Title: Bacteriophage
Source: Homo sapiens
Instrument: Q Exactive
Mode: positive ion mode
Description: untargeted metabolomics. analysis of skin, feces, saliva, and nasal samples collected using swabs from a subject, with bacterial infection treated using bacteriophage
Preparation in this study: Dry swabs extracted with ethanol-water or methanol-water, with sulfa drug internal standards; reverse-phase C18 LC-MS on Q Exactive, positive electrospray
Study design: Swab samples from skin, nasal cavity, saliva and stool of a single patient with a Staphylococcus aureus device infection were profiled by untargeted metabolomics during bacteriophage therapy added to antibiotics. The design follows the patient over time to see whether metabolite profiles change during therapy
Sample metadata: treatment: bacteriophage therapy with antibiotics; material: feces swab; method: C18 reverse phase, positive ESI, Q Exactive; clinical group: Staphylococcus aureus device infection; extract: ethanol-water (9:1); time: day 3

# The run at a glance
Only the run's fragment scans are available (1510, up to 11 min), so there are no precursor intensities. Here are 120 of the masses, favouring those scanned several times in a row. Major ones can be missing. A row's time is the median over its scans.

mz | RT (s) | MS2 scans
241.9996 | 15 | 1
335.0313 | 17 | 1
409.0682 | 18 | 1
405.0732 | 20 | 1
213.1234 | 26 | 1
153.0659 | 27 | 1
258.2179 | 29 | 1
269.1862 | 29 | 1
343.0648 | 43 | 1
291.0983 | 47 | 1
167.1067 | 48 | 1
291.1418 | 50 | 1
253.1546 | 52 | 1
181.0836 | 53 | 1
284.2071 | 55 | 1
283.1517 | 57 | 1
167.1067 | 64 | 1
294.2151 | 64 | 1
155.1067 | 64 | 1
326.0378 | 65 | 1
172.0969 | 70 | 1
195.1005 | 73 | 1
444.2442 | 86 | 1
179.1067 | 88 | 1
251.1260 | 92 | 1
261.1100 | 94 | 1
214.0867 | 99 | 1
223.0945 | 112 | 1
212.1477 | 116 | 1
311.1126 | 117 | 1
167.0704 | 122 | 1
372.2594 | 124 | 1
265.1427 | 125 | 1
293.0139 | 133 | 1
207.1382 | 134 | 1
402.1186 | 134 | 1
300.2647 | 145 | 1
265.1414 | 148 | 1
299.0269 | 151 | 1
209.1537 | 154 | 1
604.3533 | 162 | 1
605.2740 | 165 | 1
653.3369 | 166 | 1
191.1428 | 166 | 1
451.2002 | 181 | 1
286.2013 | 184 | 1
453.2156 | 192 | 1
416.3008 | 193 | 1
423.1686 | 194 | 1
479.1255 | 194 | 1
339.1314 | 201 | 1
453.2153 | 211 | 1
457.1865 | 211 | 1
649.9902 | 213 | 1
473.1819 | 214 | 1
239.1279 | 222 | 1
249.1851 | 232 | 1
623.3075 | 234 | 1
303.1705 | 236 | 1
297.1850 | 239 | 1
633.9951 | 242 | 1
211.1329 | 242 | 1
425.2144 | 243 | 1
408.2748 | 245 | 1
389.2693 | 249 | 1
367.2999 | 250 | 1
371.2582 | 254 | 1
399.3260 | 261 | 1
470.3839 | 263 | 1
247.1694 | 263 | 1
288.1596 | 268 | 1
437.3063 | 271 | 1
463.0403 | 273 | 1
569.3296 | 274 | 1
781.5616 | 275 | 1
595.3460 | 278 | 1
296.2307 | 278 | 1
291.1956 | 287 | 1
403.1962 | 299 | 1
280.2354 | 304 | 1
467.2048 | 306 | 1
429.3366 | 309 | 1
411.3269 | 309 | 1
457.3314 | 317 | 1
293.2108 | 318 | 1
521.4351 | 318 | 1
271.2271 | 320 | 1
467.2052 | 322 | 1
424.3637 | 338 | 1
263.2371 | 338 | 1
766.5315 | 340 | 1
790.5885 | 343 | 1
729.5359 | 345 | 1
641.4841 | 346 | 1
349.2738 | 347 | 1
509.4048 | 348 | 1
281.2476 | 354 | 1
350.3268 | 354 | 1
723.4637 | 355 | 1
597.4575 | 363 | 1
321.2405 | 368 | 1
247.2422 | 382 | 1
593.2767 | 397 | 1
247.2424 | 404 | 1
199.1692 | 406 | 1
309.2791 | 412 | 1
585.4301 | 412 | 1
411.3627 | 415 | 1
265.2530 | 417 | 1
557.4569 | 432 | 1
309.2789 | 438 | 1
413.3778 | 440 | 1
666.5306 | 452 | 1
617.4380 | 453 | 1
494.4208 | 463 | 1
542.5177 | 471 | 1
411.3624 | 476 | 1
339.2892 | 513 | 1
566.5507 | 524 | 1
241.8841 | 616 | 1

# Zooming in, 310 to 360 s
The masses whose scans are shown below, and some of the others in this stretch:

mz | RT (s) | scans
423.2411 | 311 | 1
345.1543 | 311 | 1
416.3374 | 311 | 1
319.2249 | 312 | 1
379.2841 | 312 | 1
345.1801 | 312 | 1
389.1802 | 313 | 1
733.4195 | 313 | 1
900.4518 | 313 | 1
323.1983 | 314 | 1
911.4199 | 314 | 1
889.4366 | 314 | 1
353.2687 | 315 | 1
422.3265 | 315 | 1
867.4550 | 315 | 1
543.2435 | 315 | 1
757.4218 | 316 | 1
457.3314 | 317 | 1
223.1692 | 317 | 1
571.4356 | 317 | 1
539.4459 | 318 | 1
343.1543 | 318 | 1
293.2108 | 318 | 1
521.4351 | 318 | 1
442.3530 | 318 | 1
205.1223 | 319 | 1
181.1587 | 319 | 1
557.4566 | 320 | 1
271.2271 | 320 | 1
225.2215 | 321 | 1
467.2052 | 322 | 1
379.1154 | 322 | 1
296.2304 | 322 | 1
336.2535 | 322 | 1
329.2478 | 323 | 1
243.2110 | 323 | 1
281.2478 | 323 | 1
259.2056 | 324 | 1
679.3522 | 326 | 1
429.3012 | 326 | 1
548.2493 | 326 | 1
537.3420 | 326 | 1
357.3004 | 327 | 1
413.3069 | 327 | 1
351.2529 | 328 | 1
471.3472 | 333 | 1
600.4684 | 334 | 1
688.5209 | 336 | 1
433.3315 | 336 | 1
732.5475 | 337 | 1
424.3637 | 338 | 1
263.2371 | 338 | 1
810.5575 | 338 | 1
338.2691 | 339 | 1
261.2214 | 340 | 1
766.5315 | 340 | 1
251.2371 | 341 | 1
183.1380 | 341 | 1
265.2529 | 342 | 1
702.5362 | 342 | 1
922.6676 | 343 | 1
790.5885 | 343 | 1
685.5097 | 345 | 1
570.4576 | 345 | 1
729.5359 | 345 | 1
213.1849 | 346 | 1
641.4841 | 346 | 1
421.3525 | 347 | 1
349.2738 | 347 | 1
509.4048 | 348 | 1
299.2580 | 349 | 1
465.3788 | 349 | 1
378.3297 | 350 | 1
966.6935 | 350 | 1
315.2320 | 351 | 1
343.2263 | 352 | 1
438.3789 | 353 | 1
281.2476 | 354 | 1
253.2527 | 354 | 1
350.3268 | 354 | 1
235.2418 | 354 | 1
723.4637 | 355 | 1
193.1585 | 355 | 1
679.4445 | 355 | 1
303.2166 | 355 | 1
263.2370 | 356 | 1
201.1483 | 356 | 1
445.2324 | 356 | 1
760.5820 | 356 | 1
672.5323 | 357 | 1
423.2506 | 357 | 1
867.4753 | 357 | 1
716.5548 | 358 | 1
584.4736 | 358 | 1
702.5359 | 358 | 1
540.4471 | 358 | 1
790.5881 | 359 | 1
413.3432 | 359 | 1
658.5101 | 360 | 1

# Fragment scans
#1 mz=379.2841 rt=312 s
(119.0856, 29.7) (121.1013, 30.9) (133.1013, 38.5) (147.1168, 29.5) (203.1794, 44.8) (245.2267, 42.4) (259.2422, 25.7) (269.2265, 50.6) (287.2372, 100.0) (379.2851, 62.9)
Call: Peaks explained: 287.2372 C20H31O+, 269.2265 C20H29+, 245.2267 C18H29+, 203.1794 C15H23+, 133.1013 C10H13+, 121.1013 C9H13+. C23H39O4+; most likely C23H38O4 as [M+H]+. No structure assigned. (p = 0.98) Class: Glycerolipids.

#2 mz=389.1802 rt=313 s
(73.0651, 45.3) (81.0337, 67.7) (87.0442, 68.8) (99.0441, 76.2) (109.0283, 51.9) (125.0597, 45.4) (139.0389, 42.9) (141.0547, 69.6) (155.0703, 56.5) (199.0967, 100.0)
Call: Fragments with one fitting formula: 155.0703 C8H11O3+, 141.0547 C7H9O3+, 99.0441 C5H7O2+, 87.0442 C4H7O2+, 81.0337 C5H5O+. Formula candidates: C18H29O9+ 0.60. The first would be C18H28O9 as [M+H]+.

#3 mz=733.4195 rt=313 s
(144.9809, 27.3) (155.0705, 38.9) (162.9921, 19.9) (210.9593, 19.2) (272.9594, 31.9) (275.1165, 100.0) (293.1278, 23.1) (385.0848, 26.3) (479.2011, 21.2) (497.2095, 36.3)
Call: Fragments with one fitting formula: 155.0705 C8H11O3+.

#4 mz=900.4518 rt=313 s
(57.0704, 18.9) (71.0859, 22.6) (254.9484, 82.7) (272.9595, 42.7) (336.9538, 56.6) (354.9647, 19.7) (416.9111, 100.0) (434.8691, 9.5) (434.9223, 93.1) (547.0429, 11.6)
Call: Fragments with one fitting formula: 71.0859 C5H11+, 57.0704 C4H9+.

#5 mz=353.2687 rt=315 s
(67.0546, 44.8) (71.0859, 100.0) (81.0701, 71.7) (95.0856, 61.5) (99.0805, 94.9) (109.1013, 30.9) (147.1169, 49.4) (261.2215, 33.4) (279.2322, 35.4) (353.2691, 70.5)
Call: Fragment formulas: 99.0805 C6H11O+, 81.0701 C6H9+, 71.0859 C5H11+. Composition C21H37O4+; not identified further. (p = 1.00)

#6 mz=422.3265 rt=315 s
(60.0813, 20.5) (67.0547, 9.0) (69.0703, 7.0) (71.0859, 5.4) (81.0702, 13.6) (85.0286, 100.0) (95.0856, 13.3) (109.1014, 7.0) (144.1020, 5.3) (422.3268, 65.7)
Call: Fragment formulas: 85.0286 C4H5O2+, 81.0702 C6H9+, 60.0813 C3H10N+. Composition C25H44NO4+; not identified further. (p = 1.00) Class: Fatty Acyls.

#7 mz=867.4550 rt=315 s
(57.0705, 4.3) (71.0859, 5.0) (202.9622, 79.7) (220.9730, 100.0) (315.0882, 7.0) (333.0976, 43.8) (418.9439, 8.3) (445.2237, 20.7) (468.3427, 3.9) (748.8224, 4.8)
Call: Fragment formulas: 71.0859 C5H11+, 57.0705 C4H9+. Best ion formula, uncertain: C40H76NaO14S2+. (p = 0.79)

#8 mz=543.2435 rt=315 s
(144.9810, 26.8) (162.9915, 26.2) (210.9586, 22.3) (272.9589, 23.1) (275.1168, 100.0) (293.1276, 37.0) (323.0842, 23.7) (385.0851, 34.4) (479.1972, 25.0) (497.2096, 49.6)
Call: Unknown.

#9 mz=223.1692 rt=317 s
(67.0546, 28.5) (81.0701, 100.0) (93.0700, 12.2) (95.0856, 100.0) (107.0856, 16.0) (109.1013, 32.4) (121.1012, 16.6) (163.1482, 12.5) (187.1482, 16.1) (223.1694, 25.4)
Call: Assigned ions: 109.1013 C8H13+, 95.0856 C7H11+, 81.0701 C6H9+, 67.0546 C5H7+. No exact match. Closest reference: FA 18:3 ([M+H]+ 279.2319), shifted by -56.0626 (-C4H8). So [M+H]+ of C14H22O2. Reads as C4H8 fewer (shorter chain). Treat the relationship as a lead only.

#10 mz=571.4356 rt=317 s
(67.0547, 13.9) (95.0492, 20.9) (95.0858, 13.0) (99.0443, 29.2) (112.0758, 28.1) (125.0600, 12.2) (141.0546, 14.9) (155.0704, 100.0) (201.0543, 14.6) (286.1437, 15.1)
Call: Fragments with one fitting formula: 155.0704 C8H11O3+, 141.0546 C7H9O3+, 112.0758 C6H10NO+, 99.0443 C5H7O2+, 95.0492 C6H7O+.

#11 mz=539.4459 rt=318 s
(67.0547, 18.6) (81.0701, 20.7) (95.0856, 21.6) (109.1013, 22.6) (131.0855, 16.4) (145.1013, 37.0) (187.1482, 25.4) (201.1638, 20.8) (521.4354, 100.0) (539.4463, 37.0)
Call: Peaks explained: 521.4354 C36H57O2+, 187.1482 C14H19+, 145.1013 C11H13+, 109.1013 C8H13+. Best ion formula, uncertain: C36H59O3+. (p = 0.78)

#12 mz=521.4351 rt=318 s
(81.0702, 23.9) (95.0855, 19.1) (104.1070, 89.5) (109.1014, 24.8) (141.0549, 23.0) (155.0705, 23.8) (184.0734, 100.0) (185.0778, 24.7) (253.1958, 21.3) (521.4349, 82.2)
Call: Fragments with one fitting formula: 155.0705 C8H11O3+, 141.0549 C7H9O3+, 109.1014 C8H13+, 104.1070 C5H14NO+, 81.0702 C6H9+. Formula candidates: C28H61N2O4S+ 0.12.

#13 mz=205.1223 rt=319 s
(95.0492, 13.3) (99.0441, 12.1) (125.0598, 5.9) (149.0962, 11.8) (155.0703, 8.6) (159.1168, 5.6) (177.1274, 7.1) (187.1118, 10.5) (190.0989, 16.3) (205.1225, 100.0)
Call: Peaks explained: 187.1118 C13H15O+, 149.0962 C10H13O+, 99.0441 C5H7O2+, 95.0492 C6H7O+. Composition C13H17O2+; not identified further. Possibly formed in the source. (p = 1.00)

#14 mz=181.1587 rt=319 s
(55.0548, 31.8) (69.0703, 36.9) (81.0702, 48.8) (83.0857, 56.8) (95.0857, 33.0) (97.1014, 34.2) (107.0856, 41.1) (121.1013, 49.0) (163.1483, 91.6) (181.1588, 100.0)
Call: Peaks explained: 163.1483 C12H19+, 83.0857 C6H11+. Composition C12H21O+; not identified further. (p = 1.00)

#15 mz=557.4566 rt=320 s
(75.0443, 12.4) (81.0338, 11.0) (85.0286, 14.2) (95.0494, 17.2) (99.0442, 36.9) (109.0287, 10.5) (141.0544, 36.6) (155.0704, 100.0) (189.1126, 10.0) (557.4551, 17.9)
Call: Fragments: 155.0704 C8H11O3+, 141.0544 C7H9O3+, 99.0442 C5H7O2+, 95.0494 C6H7O+, 85.0286 C4H5O2+, 75.0443 C3H7O2+. Best ion formula, uncertain: C36H61O4+. (p = 0.74)

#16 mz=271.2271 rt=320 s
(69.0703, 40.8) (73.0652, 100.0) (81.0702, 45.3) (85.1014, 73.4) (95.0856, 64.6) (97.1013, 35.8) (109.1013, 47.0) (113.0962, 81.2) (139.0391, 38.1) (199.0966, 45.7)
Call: Fragments: 113.0962 C7H13O+, 85.1014 C6H13+, 73.0652 C4H9O+. C16H31O3+; most likely C16H30O3 as [M+H]+. No structure assigned. (p = 0.91) Class: Fatty Acyls.

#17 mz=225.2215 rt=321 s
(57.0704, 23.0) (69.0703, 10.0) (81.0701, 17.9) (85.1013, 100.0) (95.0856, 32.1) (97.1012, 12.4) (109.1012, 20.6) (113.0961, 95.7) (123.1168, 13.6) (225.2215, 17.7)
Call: Fragment formulas: 113.0961 C7H13O+, 95.0856 C7H11+, 85.1013 C6H13+. Composition C15H29O+; not identified further. (p = 0.99)

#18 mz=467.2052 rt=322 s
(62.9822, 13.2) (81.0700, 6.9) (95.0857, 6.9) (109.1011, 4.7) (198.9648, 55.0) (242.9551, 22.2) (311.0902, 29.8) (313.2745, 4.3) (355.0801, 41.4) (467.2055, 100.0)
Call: Fragments with one fitting formula: 109.1011 C8H13+, 95.0857 C7H11+, 81.0700 C6H9+.

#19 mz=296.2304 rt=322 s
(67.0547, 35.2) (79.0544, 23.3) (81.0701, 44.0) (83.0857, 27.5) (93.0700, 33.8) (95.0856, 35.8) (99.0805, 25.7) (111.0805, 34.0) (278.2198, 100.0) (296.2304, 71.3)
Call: Precursor loses H2O to 278.2198. Composition C18H31O3+; not identified further. What was isolated is the M+1 isotope of that ion. (p = 0.98)

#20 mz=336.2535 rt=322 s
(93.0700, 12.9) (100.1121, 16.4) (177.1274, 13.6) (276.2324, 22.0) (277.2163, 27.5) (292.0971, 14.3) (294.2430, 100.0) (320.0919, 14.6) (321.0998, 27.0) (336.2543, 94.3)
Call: Composition C20H34NO3+; not identified further. (p = 0.99)

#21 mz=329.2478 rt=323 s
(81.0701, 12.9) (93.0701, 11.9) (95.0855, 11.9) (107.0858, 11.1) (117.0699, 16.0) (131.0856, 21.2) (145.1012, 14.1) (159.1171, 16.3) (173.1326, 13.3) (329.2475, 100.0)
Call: Assigned product ions: 159.1171 C12H15+, 131.0856 C10H11+, 117.0699 C9H9+. Probably FA 22:5;O, C22H34O3, as [M+H-H2O]+. (p = 0.83)

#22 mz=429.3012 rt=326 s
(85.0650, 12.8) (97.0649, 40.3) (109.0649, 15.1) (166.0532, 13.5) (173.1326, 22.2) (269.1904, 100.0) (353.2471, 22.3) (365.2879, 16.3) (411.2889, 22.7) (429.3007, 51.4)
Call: Fragment formulas: 411.2889 C27H39O3+, 269.1904 C19H25O+, 97.0649 C6H9O+. C27H41O4+; most likely C27H40O4 as [M+H]+. No structure assigned. (p = 0.86)

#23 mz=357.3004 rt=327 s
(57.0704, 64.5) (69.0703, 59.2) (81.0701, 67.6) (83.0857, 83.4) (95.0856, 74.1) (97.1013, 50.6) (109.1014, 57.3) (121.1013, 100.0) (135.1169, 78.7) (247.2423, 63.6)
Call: Assigned product ions: 135.1169 C10H15+, 121.1013 C9H13+, 95.0856 C7H11+, 83.0857 C6H11+. [M+H]+ of MG 18:1, C21H40O4. (p = 0.95)

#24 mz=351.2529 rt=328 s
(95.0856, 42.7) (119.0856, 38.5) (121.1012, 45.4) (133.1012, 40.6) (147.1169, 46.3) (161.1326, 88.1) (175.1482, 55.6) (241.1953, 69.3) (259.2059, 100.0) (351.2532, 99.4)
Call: Assigned ions: 259.2059 C18H27O+, 241.1953 C18H25+, 175.1482 C13H19+, 161.1326 C12H17+, 147.1169 C11H15+, 121.1012 C9H13+. Probably MG 18:4, C21H34O4, as [M+H]+. (p = 0.72)

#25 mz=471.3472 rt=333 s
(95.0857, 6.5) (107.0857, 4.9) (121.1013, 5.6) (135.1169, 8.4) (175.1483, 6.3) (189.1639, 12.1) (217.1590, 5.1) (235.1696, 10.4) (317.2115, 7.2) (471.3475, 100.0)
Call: Fragment formulas: 235.1696 C15H23O2+, 189.1639 C14H21+. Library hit: enoxolone; C30H46O4; [M+H]+; CC1(C(=O)O)CCC2(C)CCC3(C)C(=CC(=O)C4C5(C)CCC(O)C(C)(C)C5CCC43C)C2C1. The spectrum does not separate it from CC1(C(=O)O)CCC2(C)CCC3(C)C(=C2C1)CC(=O)C1C2(C)CCC(O)C(C)(C)C2CCC13C. Class: Lipids and lipid-like molecules > Prenol lipids.

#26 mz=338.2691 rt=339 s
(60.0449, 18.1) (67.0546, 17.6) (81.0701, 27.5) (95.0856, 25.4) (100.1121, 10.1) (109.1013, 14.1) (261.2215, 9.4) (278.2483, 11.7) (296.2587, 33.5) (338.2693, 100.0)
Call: Peaks explained: 296.2587 C18H34NO2+, 95.0856 C7H11+, 81.0701 C6H9+. Composition C20H36NO3+; not identified further. (p = 0.99)

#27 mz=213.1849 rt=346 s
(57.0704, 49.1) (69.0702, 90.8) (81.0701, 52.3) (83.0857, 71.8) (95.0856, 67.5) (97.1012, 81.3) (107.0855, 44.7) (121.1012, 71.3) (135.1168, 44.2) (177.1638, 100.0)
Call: Assigned ions: 177.1638 C13H21+, 97.1012 C7H13+, 69.0702 C5H9+. Composition C13H25O2+; not identified further. (p = 1.00).
Chance of each structure:
- 13-Hydroxytridecanoic acid, O=C(O)CCCCCCCCCCCCO as [M+H-H2O]+: 0.04
- delta-Tridecalactone, CCCCCCCCC1CCCC(=O)O1 as [M+H]+: 0.04
- 8-hydroxytridecanoic acid, CCCCCC(O)CCCCCCC(=O)O as [M+H-H2O]+: 0.03
- none of these: 0.89

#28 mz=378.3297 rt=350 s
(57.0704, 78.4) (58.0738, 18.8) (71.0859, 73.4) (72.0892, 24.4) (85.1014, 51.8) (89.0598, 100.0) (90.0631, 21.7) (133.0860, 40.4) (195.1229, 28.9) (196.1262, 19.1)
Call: Tentatively 2-[2-[2-(2-tridecoxyethoxy)ethoxy]ethoxy]ethanol, CCCCCCCCCCCCCOCCOCCOCCOCCO or a related isomer (C21H44O5, [M+H]+). (p = 0.53) Class: Organooxygen compounds. What was isolated is the M+1 isotope of that ion.

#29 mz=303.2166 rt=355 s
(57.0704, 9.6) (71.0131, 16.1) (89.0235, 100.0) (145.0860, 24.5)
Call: [M+H]+ of C16H30O5; best candidate, uncertain: dibutyl 2-butoxybutanedioate, CCCCOC(=O)CC(OCCCC)C(=O)OCCCC. (p = 0.60).
Chance of each structure for C16H30O5 [M+H]+:
- dibutyl 2-butoxybutanedioate, CCCCOC(=O)CC(OCCCC)C(=O)OCCCC: 0.60
- bis(2-methylpropyl) 2-(2-methylpropoxy)butanedioate, CC(C)COC(=O)CC(OCC(C)C)C(=O)OCC(C)C: 0.09
- none of these: 0.31

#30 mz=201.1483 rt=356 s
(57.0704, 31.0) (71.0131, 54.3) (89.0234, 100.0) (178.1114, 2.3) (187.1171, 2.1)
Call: C11H21O3+; most likely C11H20O3 as [M+H]+. No structure assigned. (p = 0.88).
Chance of each structure for C11H20O3 [M+H]+:
- octyl 3-oxopropanoate, CCCCCCCCOC(=O)CC=O: 0.11
- butyl 3-butoxyprop-2-enoate, CCCCOC=CC(=O)OCCCC: 0.09
- none of these: 0.80

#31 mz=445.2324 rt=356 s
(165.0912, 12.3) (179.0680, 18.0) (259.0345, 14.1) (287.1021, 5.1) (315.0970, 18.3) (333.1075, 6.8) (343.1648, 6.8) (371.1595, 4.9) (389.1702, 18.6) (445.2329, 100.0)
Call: Precursor loses C4H8 to 389.1702. Assigned ions: 389.1702 C16H31NaO7P+, 343.1648 C15H29NaO5P+, 315.0970 C12H21NaO6P+, 259.0345 C8H13NaO6P+, 179.0680 C8H12NaO3+, 165.0912 C10H13O2+. [M+Na]+ of C20H39O7P; best candidate, uncertain: dibutyl 2-dibutoxyphosphorylbutanedioate, CCCCOC(=O)CC(C(=O)OCCCC)P(=O)(OCCCC)OCCCC. (p = 0.54). Class: Organic phosphonic acids and derivatives.
Chance of each structure for C20H39O7P [M+Na]+:
- dibutyl 2-dibutoxyphosphorylbutanedioate, CCCCOC(=O)CC(C(=O)OCCCC)P(=O)(OCCCC)OCCCC: 0.54
- CC(C)COC(=O)CC(C(=O)OCC(C)C)P(=O)(OCC(C)C)OCC(C)C (in silico): 0.06
- none of these: 0.40

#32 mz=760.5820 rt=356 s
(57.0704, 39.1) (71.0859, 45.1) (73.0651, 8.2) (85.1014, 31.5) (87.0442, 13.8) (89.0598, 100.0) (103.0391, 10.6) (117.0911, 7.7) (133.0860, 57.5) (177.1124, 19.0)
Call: Fragments: 177.1124 C8H17O4+, 133.0860 C6H13O3+, 89.0598 C4H9O2+, 85.1014 C6H13+, 71.0859 C5H11+, 57.0704 C4H9+. Tentatively CCCCCCCCCCCCCCOCCOCCOCCOCCOCCOCCOCCOCCOCCOCCOCCOCCO or a related isomer (C38H78O13, [M+NH4]+). (p = 0.53) Class: Organooxygen compounds.

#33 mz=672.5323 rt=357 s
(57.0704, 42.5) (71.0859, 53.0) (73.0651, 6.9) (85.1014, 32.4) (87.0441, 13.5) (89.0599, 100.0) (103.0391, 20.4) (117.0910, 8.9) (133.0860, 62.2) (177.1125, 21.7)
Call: Fragments with one fitting formula: 133.0860 C6H13O3+, 103.0391 C4H7O3+, 89.0599 C4H9O2+, 85.1014 C6H13+, 71.0859 C5H11+.

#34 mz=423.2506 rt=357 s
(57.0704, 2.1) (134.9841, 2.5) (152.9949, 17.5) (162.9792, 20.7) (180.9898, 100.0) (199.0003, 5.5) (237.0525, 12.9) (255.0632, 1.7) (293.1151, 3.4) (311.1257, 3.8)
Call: Appears at about the same time as scan 31, and the two masses fit one molecule, C20H39O7P, as [M+Na]+ there and [M+H]+ here. Assigned product ions: 180.9898 C4H6O6P+, 162.9792 C4H4O5P+. [M+H]+ of C20H39O7P, probably dibutyl 2-dibutoxyphosphorylbutanedioate, CCCCOC(=O)CC(C(=O)OCCCC)P(=O)(OCCCC)OCCCC. (p = 0.75).
Chance of each structure for C20H39O7P [M+H]+:
- dibutyl 2-dibutoxyphosphorylbutanedioate, CCCCOC(=O)CC(C(=O)OCCCC)P(=O)(OCCCC)OCCCC: 0.75
- none of these: 0.25

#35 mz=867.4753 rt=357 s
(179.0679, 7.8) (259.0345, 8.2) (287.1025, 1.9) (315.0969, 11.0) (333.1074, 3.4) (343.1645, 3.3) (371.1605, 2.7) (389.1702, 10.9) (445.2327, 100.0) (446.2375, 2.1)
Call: Comes out with scan 34, and the two masses fit one molecule, C20H39O7P, as [M+H]+ there and [2M+Na]+ here. The ion is then C40H78NaO14P2+.

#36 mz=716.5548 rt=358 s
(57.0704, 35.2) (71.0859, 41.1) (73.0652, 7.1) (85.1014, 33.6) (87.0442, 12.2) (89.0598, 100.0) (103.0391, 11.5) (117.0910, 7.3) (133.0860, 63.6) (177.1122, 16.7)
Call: Assigned ions: 177.1122 C8H17O4+, 133.0860 C6H13O3+, 89.0598 C4H9O2+, 85.1014 C6H13+, 71.0859 C5H11+, 57.0704 C4H9+. Tentatively CCCCCCCCCCCCCCOCCOCCOCCOCCOCCOCCOCCOCCOCCOCCOCCO or a related isomer (C36H74O12, [M+NH4]+). (p = 0.56) Class: Organooxygen compounds.

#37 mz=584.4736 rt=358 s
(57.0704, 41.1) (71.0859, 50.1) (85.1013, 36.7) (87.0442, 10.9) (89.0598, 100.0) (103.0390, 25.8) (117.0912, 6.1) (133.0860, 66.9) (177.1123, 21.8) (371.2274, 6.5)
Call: Fragment formulas: 133.0860 C6H13O3+, 89.0598 C4H9O2+, 71.0859 C5H11+, 57.0704 C4H9+. Tentatively CCCCCCCCCCCCCCOCCOCCOCCOCCOCCOCCOCCOCCO or a related isomer (C30H62O9, [M+NH4]+). (p = 0.51) Class: Organooxygen compounds.

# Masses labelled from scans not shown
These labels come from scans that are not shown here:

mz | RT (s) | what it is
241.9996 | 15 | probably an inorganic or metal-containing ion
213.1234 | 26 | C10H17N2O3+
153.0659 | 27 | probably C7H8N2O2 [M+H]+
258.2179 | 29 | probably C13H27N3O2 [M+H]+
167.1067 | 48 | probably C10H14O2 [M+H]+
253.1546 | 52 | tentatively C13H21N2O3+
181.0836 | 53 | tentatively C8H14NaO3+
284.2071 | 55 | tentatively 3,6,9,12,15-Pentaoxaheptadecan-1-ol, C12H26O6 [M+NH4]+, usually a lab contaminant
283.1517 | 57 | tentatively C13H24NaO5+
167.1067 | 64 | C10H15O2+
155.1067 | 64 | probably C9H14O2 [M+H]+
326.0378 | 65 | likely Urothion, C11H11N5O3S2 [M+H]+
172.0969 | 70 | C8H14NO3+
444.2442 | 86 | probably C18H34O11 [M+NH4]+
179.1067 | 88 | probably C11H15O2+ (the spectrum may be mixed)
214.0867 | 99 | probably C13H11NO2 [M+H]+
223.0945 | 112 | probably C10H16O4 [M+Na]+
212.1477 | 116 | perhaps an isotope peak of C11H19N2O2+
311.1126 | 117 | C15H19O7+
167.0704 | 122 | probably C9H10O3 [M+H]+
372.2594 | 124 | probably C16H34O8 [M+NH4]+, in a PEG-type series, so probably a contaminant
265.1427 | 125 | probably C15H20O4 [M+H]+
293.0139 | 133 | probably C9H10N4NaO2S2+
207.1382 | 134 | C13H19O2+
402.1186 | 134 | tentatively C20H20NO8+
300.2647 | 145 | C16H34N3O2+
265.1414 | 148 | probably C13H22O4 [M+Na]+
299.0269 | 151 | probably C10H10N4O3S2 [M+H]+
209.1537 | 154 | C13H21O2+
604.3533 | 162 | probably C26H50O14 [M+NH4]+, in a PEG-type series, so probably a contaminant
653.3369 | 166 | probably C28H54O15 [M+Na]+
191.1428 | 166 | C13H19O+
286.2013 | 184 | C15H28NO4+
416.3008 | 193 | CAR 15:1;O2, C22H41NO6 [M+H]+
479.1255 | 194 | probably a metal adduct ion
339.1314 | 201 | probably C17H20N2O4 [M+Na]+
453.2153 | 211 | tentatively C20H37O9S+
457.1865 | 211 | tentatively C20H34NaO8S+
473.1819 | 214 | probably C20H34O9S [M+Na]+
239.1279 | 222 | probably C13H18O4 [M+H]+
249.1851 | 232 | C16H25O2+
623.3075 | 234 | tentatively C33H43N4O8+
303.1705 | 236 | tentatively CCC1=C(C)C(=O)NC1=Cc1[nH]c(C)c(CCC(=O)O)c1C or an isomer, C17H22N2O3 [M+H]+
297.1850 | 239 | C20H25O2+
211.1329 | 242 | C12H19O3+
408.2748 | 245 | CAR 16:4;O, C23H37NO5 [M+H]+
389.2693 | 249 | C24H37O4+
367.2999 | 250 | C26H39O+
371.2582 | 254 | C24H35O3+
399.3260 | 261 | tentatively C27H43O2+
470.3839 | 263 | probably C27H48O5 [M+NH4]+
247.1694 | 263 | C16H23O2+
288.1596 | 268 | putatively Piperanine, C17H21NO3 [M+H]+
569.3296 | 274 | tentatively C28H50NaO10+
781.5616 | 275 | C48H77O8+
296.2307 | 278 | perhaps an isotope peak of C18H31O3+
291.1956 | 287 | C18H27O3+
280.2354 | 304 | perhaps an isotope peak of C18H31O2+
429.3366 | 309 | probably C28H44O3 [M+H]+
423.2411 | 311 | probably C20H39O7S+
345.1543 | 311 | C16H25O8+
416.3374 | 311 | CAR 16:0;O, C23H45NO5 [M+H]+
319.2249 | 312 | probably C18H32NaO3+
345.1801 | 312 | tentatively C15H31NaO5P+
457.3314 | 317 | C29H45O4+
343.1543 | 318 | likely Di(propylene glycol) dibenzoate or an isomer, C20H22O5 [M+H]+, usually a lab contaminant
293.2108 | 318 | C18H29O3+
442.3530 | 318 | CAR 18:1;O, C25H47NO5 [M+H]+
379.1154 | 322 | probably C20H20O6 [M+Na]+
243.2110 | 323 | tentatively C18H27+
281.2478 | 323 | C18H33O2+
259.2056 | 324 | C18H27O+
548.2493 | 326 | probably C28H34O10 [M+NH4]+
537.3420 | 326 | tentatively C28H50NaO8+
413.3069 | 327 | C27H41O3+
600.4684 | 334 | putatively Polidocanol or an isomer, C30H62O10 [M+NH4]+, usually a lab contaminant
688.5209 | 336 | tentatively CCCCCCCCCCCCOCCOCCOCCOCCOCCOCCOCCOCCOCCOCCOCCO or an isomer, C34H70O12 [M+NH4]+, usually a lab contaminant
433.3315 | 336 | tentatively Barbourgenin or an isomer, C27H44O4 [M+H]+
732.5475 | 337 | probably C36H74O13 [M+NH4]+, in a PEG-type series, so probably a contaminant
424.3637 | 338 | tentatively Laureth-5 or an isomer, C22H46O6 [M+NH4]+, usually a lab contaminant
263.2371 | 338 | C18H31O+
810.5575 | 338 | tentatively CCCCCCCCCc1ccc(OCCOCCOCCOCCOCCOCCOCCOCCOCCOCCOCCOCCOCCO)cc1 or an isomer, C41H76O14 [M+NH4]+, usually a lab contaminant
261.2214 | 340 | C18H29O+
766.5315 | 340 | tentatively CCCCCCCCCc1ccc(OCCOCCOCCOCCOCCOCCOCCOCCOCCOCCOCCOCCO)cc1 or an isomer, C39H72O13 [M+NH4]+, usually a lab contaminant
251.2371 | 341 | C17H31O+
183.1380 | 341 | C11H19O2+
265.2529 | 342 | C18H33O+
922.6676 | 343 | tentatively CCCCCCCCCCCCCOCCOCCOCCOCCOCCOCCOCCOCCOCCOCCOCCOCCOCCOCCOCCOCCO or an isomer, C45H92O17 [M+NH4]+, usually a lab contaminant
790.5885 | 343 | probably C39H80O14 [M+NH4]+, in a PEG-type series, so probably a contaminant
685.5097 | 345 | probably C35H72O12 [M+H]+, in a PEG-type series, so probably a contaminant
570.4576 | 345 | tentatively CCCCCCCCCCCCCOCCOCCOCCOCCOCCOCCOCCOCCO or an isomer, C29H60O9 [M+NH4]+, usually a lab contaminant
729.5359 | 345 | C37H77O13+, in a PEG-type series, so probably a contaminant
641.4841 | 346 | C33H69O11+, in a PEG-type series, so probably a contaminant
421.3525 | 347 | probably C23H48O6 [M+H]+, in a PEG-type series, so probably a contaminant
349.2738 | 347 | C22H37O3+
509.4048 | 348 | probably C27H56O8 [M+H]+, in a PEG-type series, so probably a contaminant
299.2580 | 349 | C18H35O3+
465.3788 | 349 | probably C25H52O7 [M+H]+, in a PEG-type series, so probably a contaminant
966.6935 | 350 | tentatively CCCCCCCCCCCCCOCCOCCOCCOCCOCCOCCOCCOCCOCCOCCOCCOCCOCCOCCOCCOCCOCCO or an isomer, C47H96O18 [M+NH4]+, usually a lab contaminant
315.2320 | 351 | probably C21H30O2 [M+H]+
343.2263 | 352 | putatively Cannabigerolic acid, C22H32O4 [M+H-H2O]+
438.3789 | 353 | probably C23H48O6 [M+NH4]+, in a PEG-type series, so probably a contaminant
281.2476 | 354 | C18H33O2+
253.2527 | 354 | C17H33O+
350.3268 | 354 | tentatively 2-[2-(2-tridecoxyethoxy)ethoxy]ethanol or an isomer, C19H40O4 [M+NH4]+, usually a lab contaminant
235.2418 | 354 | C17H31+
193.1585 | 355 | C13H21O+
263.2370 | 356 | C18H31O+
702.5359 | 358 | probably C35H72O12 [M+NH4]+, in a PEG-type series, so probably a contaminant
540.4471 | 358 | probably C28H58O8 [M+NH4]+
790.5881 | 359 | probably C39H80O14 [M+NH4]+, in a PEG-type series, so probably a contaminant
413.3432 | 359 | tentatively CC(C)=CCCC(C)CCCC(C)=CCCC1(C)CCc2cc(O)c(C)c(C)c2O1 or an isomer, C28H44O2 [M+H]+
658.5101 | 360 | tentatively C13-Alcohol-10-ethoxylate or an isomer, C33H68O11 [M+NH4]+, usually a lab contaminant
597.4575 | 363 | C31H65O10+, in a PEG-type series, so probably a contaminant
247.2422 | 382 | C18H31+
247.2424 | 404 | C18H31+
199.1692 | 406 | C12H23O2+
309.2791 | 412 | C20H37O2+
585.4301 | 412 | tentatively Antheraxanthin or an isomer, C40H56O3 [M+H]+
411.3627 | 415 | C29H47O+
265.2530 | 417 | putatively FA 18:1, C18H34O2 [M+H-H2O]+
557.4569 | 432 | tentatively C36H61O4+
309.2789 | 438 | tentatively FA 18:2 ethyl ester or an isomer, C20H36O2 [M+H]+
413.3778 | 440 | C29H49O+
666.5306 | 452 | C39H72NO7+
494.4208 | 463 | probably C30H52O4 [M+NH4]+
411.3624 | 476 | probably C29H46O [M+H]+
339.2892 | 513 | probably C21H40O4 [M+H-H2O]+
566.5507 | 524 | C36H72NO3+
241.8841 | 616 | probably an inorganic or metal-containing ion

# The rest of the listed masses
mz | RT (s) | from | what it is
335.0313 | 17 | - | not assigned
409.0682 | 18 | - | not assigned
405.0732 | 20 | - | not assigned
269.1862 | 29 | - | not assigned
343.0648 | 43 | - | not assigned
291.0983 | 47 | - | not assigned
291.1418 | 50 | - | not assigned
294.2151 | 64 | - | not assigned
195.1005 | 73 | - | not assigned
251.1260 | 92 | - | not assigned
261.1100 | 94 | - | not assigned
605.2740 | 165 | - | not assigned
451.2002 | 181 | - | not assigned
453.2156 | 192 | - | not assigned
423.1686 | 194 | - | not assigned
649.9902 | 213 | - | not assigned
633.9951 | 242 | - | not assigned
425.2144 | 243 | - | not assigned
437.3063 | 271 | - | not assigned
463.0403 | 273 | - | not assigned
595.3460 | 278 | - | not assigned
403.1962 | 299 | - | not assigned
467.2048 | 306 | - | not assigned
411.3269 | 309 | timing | probably [M+H-H2O]+ of the molecule that gives 429.3366 (C28H44O3)
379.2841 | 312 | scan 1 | probably C23H38O4 [M+H]+
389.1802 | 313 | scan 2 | not assigned
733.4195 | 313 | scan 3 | not assigned
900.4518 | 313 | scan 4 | not assigned
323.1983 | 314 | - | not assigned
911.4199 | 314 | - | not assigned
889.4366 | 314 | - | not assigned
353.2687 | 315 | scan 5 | C21H37O4+
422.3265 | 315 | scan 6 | C25H44NO4+
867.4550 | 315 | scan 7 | tentatively C40H76NaO14S2+
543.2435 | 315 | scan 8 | not assigned
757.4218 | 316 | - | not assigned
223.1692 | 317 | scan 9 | probably C14H22O2 [M+H]+
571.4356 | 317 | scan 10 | not assigned
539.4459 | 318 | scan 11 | tentatively C36H59O3+
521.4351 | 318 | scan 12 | not assigned
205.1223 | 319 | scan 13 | C13H17O2+
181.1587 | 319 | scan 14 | C12H21O+
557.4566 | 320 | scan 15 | tentatively C36H61O4+
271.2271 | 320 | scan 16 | probably C16H30O3 [M+H]+
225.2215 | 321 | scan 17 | C15H29O+
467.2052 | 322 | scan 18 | not assigned
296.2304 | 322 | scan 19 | perhaps an isotope peak of C18H31O3+
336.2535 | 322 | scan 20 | C20H34NO3+
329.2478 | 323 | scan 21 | likely FA 22:5;O, C22H34O3 [M+H-H2O]+
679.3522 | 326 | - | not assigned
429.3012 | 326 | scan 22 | probably C27H40O4 [M+H]+
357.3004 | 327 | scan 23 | MG 18:1, C21H40O4 [M+H]+
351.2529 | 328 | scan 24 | likely MG 18:4, C21H34O4 [M+H]+
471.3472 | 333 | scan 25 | putatively enoxolone or an isomer, C30H46O4 [M+H]+
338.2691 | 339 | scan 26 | C20H36NO3+
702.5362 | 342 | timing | probably [M+NH4]+ of the molecule that gives 685.5097 (C35H72O12), in a PEG-type series, so probably a contaminant
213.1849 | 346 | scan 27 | C13H25O2+
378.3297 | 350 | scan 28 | perhaps an isotope peak of C21H45O5+
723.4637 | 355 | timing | probably [M+K]+ of the molecule that gives 702.5359 (C35H72O12), in a PEG-type series, so probably a contaminant
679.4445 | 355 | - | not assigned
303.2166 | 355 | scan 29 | tentatively dibutyl 2-butoxybutanedioate, C16H30O5 [M+H]+, usually a lab contaminant
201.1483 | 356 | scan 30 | probably C11H20O3 [M+H]+
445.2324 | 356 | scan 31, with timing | probably [M+Na]+ of the molecule that gives 423.2506 (likely dibutyl 2-dibutoxyphosphorylbutanedioate), usually a lab contaminant
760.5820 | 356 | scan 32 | tentatively CCCCCCCCCCCCCCOCCOCCOCCOCCOCCOCCOCCOCCOCCOCCOCCOCCO or an isomer, C38H78O13 [M+NH4]+, usually a lab contaminant
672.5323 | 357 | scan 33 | not assigned
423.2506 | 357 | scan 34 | likely dibutyl 2-dibutoxyphosphorylbutanedioate, C20H39O7P [M+H]+, usually a lab contaminant
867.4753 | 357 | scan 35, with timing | probably [2M+Na]+ of the molecule that gives 423.2506 (likely dibutyl 2-dibutoxyphosphorylbutanedioate), usually a lab contaminant
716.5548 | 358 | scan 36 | tentatively CCCCCCCCCCCCCCOCCOCCOCCOCCOCCOCCOCCOCCOCCOCCOCCO or an isomer, C36H74O12 [M+NH4]+, usually a lab contaminant
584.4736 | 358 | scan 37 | tentatively CCCCCCCCCCCCCCOCCOCCOCCOCCOCCOCCOCCOCCO or an isomer, C30H62O9 [M+NH4]+, usually a lab contaminant
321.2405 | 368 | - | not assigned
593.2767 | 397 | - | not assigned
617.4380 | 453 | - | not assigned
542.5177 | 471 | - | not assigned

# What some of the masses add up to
- At 309 s, 2 masses probably come from one molecule, C28H44O3: 429.3366 [M+H]+ and 411.3269 [M+H-H2O]+.
- At 345 s, 2 masses probably come from one molecule, C35H72O12, in a PEG-type series, so probably a contaminant: 685.5097 [M+H]+ and 702.5362 [M+NH4]+.
- At 357 s, 3 masses probably come from one molecule, likely dibutyl 2-dibutoxyphosphorylbutanedioate (C20H39O7P), usually a lab contaminant: 423.2506 [M+H]+, 445.2324 [M+Na]+ and 867.4753 [2M+Na]+.
- At 358 s, 2 masses probably come from one molecule, C35H72O12, in a PEG-type series, so probably a contaminant: 702.5359 [M+NH4]+ and 723.4637 [M+K]+.